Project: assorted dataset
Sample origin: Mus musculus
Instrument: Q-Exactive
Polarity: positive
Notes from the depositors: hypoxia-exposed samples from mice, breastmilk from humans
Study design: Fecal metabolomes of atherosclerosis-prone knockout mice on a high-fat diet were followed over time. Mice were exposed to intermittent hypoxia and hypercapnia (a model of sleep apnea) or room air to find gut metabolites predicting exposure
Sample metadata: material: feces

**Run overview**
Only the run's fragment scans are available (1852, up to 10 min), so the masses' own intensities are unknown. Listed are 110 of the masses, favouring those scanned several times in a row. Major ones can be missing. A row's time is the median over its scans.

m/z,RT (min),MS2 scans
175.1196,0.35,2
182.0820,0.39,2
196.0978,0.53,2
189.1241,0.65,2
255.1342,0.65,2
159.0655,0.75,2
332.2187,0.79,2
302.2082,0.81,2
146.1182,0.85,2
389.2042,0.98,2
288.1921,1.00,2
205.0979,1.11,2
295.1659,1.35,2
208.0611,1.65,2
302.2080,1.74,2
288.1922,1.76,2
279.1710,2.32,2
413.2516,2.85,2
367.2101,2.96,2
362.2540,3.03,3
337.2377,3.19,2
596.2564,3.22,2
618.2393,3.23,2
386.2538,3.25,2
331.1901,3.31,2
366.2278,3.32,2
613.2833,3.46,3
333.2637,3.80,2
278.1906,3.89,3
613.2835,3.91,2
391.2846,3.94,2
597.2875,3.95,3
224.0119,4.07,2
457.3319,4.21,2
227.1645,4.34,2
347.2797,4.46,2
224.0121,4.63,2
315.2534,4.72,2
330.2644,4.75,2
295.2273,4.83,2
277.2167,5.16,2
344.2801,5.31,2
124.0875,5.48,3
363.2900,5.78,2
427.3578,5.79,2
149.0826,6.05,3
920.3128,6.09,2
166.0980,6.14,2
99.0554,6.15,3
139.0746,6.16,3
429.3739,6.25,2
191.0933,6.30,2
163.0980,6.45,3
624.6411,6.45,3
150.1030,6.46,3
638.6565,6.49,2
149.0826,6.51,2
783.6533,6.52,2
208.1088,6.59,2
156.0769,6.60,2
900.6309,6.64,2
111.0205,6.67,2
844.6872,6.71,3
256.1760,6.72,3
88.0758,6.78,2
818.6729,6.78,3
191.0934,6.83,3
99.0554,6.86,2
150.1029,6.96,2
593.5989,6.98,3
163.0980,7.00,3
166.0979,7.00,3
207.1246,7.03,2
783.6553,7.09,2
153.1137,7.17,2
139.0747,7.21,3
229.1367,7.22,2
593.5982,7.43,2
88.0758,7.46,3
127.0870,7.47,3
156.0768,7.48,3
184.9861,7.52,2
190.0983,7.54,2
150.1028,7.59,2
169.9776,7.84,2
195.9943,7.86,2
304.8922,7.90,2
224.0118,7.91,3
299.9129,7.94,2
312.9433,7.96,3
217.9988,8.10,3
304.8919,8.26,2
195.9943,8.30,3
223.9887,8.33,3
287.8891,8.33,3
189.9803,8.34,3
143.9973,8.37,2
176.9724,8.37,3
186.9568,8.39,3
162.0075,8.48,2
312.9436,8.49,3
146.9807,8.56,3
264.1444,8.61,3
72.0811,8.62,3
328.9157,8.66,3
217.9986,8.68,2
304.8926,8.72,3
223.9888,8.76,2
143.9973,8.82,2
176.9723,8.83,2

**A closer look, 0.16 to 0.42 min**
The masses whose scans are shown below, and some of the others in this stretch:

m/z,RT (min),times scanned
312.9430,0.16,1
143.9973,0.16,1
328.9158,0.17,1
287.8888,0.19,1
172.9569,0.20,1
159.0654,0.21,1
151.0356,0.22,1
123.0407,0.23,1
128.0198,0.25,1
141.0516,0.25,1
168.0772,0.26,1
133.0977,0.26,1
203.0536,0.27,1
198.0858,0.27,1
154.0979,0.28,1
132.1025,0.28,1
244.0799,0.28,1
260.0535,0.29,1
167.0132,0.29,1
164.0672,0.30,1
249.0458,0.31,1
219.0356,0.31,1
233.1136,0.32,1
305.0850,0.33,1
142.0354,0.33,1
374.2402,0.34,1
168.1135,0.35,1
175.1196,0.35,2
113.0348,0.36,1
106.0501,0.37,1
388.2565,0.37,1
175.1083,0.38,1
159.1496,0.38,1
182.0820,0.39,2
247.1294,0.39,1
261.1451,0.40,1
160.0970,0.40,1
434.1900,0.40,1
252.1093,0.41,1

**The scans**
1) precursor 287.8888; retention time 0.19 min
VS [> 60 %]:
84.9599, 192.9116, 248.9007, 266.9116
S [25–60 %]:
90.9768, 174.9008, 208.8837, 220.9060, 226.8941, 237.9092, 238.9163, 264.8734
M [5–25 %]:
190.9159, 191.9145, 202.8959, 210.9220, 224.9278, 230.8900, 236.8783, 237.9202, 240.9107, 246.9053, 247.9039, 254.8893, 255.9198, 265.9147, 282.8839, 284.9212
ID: Reads as inorganic or metal-containing ion. Estimated probability 0.80.

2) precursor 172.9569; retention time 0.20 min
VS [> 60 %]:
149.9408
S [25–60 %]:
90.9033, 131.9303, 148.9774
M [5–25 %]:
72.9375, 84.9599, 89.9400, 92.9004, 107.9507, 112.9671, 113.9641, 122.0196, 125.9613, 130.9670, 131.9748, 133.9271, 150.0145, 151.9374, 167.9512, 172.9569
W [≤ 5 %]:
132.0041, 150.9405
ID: Reads as inorganic or metal-containing ion. Estimated probability 0.80.

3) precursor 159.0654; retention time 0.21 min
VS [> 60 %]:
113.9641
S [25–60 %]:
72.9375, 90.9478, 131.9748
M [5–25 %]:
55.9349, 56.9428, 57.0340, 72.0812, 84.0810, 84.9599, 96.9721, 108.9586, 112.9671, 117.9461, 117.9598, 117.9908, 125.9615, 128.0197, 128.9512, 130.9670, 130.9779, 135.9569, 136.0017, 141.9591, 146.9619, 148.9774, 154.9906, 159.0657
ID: Tentative composition C7H11O4+. A better scan would help confirm this. Some main peaks are unassigned, so the spectrum may be mixed.

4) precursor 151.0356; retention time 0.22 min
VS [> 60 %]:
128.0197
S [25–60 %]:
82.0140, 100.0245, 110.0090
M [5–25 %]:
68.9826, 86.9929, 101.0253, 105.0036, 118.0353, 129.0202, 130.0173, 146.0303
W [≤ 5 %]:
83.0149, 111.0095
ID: Reads as magnesium adduct ion (MgC5H7N2O2+). Estimated probability 0.79.

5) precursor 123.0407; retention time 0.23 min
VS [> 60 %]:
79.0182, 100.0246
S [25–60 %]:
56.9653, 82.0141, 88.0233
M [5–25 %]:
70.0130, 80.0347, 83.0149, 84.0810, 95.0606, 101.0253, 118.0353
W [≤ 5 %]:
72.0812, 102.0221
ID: Reads as magnesium adduct ion (MgC4H7N2O+). A better scan would help confirm this. Estimated probability 0.73.

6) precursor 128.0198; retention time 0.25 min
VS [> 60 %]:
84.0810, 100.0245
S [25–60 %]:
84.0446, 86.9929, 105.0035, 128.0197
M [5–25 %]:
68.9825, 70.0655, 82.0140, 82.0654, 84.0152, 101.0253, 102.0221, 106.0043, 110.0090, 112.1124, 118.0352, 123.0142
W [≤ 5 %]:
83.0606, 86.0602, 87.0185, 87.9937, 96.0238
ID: Reads as magnesium adduct ion (MgC3H6NO3+). Estimated probability 0.86.

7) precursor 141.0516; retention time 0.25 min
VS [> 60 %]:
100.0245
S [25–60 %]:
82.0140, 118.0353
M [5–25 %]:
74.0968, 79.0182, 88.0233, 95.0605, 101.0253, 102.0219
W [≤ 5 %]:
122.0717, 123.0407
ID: By mass alone: 95.0605 C5H7N2+. No confident formula. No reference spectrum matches.

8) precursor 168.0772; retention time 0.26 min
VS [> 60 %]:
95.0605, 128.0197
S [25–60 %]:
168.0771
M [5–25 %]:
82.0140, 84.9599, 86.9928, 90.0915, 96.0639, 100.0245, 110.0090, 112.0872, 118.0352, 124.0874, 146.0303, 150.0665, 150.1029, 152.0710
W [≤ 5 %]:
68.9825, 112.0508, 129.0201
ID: Likely Spinacine, O=C(O)C1Cc2[nH]cnc2CN1 (C7H9N3O2, [M+H]+).

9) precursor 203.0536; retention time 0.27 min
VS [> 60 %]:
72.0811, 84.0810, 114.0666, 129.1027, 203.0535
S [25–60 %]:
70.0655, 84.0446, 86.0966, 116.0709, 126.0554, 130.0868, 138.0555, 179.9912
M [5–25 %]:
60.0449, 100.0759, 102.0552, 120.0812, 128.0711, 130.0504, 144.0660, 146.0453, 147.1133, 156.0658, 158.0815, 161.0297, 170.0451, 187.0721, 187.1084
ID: By mass alone: 146.0453 C5H8NO4+, 138.0555 C7H8NO2+, 130.0504 C5H8NO3+, 126.0554 C6H8NO2+, 84.0446 C4H6NO+, 60.0449 C2H6NO+. Possible markers: 84.0446 (glutamate or glutamine fragment). No confident formula. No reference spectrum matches.

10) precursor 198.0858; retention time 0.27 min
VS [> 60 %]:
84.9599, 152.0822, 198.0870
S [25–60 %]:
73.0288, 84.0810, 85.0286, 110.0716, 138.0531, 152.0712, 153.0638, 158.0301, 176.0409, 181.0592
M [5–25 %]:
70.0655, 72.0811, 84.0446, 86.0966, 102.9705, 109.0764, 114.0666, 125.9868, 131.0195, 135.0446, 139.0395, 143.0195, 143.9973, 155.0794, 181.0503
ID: Tentative composition C6H13N3NaO3+. A better scan would help confirm this.

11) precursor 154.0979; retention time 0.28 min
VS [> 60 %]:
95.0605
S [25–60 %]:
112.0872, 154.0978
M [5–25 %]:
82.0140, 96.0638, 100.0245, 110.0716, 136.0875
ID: Likely N-Acetylhistamine, CC(=O)NCCc1c[nH]cn1 (C7H11N3O, [M+H]+). Estimated probability 0.72.
Possible structures for C7H11N3O [M+H]+ (probability): N-Acetylhistamine, CC(=O)NCCc1c[nH]cn1 0.72; not listed 0.28
Peak formulas, by exact mass: 154.0978 C7H12N3O+ (precursor); 136.0875 C7H10N3+ (H2O lost); 112.0872 C5H10N3+ (C2H2O lost); 110.0716 C5H8N3+ (C2H4O lost); 95.0605 C5H7N2+ (C2H5NO lost)

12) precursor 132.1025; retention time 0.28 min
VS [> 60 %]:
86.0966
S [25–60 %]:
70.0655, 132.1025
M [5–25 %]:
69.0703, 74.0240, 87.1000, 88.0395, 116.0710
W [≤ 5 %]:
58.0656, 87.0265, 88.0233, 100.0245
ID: [M+H]+ of C6H13NO2; a weak lead is Leucine, CC(C)CC(N)C(=O)O or something close to it. Estimated probability 0.64. Class: Carboxylic acids and derivatives.
Peak formulas, by exact mass: 132.1025 C6H14NO2+ (precursor); 116.0710 C5H10NO2+ (CH4 lost); 88.0395 C3H6NO2+ (C3H8 lost); 86.0966 C5H12N+ (CH2O2 lost); 74.0240 C2H4NO2+ (C4H10 lost); 70.0655 C4H8N+ (C2H6O2 lost); 69.0703 C5H9+ (CH5NO2 lost); 58.0656 C3H8N+ (C3H6O2 lost)

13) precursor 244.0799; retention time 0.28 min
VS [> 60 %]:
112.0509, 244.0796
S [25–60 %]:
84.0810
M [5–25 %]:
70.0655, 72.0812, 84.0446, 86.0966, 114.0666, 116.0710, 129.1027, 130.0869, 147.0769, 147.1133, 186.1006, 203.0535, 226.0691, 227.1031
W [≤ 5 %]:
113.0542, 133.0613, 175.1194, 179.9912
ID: Likely formula C8H15NO6 ([M+Na]+, ion C8H15NNaO6+).

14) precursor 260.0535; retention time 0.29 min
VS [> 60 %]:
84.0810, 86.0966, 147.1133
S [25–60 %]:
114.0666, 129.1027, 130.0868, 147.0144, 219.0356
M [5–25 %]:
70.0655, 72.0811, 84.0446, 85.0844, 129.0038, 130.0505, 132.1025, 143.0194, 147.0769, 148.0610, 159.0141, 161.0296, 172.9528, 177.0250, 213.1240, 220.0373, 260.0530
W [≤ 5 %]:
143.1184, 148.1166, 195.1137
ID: Comes out with scan 13, and the two masses fit one molecule, C8H15NO6, as [M+Na]+ there and [M+K]+ here. Going by this scan only: Tentative composition C6H15NO8P+. This spectrum alone may not be enough to confirm it.

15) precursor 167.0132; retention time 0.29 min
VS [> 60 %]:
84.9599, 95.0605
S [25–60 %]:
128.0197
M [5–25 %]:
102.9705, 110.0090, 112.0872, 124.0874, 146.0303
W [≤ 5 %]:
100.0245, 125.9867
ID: Reads as calcium adduct ion (CaC5H7N2O2+). A better scan would help confirm this. Estimated probability 0.84.

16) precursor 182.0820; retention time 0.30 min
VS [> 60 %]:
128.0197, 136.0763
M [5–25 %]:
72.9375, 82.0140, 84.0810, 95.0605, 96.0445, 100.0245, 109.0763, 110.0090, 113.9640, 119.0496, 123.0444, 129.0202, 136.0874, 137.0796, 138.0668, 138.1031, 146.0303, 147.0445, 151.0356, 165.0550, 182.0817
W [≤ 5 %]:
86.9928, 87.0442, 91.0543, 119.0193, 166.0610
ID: Likely Tyrosine, NC(Cc1ccc(O)cc1)C(=O)O (C9H11NO3, [M+H]+). Some main peaks are unassigned, so the spectrum may be mixed.

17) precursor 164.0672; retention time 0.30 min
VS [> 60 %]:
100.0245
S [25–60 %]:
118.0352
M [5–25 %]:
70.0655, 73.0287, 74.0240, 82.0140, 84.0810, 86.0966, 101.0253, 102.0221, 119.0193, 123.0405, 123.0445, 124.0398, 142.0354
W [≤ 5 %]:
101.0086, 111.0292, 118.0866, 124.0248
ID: Reads as magnesium adduct ion (MgC6H10N3O+). A better scan would help confirm this. Estimated probability 0.85.

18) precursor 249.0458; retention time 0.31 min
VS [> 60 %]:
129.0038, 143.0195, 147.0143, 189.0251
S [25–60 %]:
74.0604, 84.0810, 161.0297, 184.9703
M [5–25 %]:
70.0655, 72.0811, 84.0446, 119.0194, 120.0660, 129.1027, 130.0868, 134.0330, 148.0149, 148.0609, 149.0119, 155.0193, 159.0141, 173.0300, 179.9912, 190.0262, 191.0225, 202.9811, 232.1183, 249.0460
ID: Mass differences fit C2H4O2 to 189.0251. No confident formula. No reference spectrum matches.

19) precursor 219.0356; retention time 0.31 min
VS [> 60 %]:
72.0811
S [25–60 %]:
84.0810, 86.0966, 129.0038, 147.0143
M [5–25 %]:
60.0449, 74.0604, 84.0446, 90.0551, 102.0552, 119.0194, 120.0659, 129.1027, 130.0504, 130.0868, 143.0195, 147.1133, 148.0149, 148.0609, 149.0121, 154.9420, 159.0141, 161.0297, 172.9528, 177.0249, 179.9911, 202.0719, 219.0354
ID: Mass differences fit C2H4O2 to 159.0141. By mass alone: 148.0609 C5H10NO4+. No confident formula. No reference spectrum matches.

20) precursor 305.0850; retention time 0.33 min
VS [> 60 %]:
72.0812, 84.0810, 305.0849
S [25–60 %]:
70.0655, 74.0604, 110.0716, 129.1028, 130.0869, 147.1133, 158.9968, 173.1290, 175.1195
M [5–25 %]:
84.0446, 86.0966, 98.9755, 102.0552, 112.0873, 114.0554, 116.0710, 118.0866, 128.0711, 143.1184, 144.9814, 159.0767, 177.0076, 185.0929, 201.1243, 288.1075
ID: By mass alone: 159.0767 C6H11N2O3+, 130.0869 C6H12NO2+, 128.0711 C6H10NO2+, 118.0866 C5H12NO2+, 116.0710 C5H10NO2+, 114.0554 C5H8NO2+, 112.0873 C5H10N3+, 110.0716 C5H8N3+, 102.0552 C4H8NO2+, 86.0966 C5H12N+, 84.0810 C5H10N+, 84.0446 C4H6NO+, 74.0604 C3H8NO+, 72.0812 C4H10N+, 70.0655 C4H8N+. Possible markers: 110.0716 (histidine immonium), 86.0966 (leucine or isoleucine immonium), 84.0810 (lysine or pipecolate immonium). No confident formula. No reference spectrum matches.

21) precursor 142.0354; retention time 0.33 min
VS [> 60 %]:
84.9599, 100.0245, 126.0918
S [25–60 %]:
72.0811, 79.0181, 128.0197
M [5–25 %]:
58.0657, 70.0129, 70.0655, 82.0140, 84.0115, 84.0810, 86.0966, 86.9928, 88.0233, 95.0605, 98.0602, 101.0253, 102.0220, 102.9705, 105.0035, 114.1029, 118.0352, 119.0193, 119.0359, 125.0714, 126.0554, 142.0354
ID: Mass differences fit C2H2O to 100.0245, C2H4O2 to 82.0140. No confident formula. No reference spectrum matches.

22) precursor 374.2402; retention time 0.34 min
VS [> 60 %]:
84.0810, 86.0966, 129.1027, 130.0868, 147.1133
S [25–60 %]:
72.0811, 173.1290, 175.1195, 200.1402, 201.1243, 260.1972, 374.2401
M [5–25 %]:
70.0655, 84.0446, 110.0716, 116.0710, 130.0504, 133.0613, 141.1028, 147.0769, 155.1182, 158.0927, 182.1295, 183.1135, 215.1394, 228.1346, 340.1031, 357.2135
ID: [M+H]+ of C16H31N5O5; a weak lead is asparagylleucyllysine, CC(C)CC(NC(=O)C(N)CC(N)=O)C(=O)NC(CCCCN)C(=O)O or something close to it. Estimated probability 0.51. Class: Polypeptides.
Possible structures for C16H31N5O5 [M+H]+ (probability): asparagylleucyllysine, CC(C)CC(NC(=O)C(N)CC(N)=O)C(=O)NC(CCCCN)C(=O)O 0.21; asparagylisoleucyllysine, CCC(C)C(NC(=O)C(N)CC(N)=O)C(=O)NC(CCCCN)C(=O)O 0.07; not listed 0.72
Peak formulas, by exact mass: 374.2401 C16H32N5O5+ (precursor); 357.2135 C16H29N4O5+ (NH3 lost); 260.1972 C12H26N3O3+; 228.1346 C10H18N3O3+; 215.1394 C10H19N2O3+; 201.1243 C9H17N2O3+; 200.1402 C9H18N3O2+; 183.1135 C9H15N2O2+; 182.1295 C9H16N3O+; 175.1195 C6H15N4O2+; 173.1290 C8H17N2O2+; 158.0927 C6H12N3O2+; 155.1182 C8H15N2O+; 147.1133 C6H15N2O2+; 147.0769 C5H11N2O3+; 141.1028 C7H13N2O+; 133.0613 C4H9N2O3+; 130.0868 C6H12NO2+; 130.0504 C5H8NO3+; 129.1027 C6H13N2O+; 116.0710 C5H10NO2+; 110.0716 C5H8N3+; 86.0966 C5H12N+; 84.0810 C5H10N+; 84.0446 C4H6NO+; 72.0811 C4H10N+; 70.0655 C4H8N+

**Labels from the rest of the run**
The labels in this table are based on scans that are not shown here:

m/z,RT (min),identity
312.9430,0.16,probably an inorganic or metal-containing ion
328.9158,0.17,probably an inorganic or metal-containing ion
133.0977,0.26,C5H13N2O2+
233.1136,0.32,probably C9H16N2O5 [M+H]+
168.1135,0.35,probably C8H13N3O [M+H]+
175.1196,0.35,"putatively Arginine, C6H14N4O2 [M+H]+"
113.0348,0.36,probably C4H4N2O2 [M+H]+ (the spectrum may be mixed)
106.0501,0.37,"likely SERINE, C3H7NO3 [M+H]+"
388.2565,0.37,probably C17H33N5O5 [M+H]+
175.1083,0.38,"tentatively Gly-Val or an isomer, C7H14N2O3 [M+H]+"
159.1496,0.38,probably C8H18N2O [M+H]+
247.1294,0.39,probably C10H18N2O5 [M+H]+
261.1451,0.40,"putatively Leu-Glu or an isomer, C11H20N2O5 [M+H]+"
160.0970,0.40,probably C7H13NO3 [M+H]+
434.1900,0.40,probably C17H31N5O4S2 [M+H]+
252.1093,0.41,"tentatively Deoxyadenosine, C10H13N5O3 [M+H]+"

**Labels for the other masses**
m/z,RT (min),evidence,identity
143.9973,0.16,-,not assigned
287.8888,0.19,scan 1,probably an inorganic or metal-containing ion
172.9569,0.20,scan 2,probably an inorganic or metal-containing ion
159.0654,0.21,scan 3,tentatively C7H11O4+ (the spectrum may be mixed)
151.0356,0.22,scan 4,probably a magnesium adduct ion
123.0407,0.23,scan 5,probably a magnesium adduct ion
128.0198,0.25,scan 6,probably a magnesium adduct ion
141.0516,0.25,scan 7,not assigned
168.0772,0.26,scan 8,"likely Spinacine, C7H9N3O2 [M+H]+"
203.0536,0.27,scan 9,not assigned
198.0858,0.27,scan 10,tentatively C6H13N3NaO3+
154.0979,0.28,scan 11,"likely N-Acetylhistamine, C7H11N3O [M+H]+"
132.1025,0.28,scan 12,"tentatively Leucine or an isomer, C6H13NO2 [M+H]+"
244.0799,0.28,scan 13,probably C8H15NO6 [M+Na]+
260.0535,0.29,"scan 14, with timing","tentatively C6H15NO8P+, though it may just be [M+K]+ of the molecule that gives 244.0799 (C8H15NO6)"
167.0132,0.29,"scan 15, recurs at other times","probably a calcium adduct ion (perhaps background, or a peak's tail)"
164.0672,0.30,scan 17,probably a magnesium adduct ion
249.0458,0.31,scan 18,not assigned
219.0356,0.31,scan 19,not assigned
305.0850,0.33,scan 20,not assigned
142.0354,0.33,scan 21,not assigned
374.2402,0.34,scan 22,"tentatively asparagylleucyllysine or an isomer, C16H31N5O5 [M+H]+"
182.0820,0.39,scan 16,"likely Tyrosine, C9H11NO3 [M+H]+ (the spectrum may be mixed)"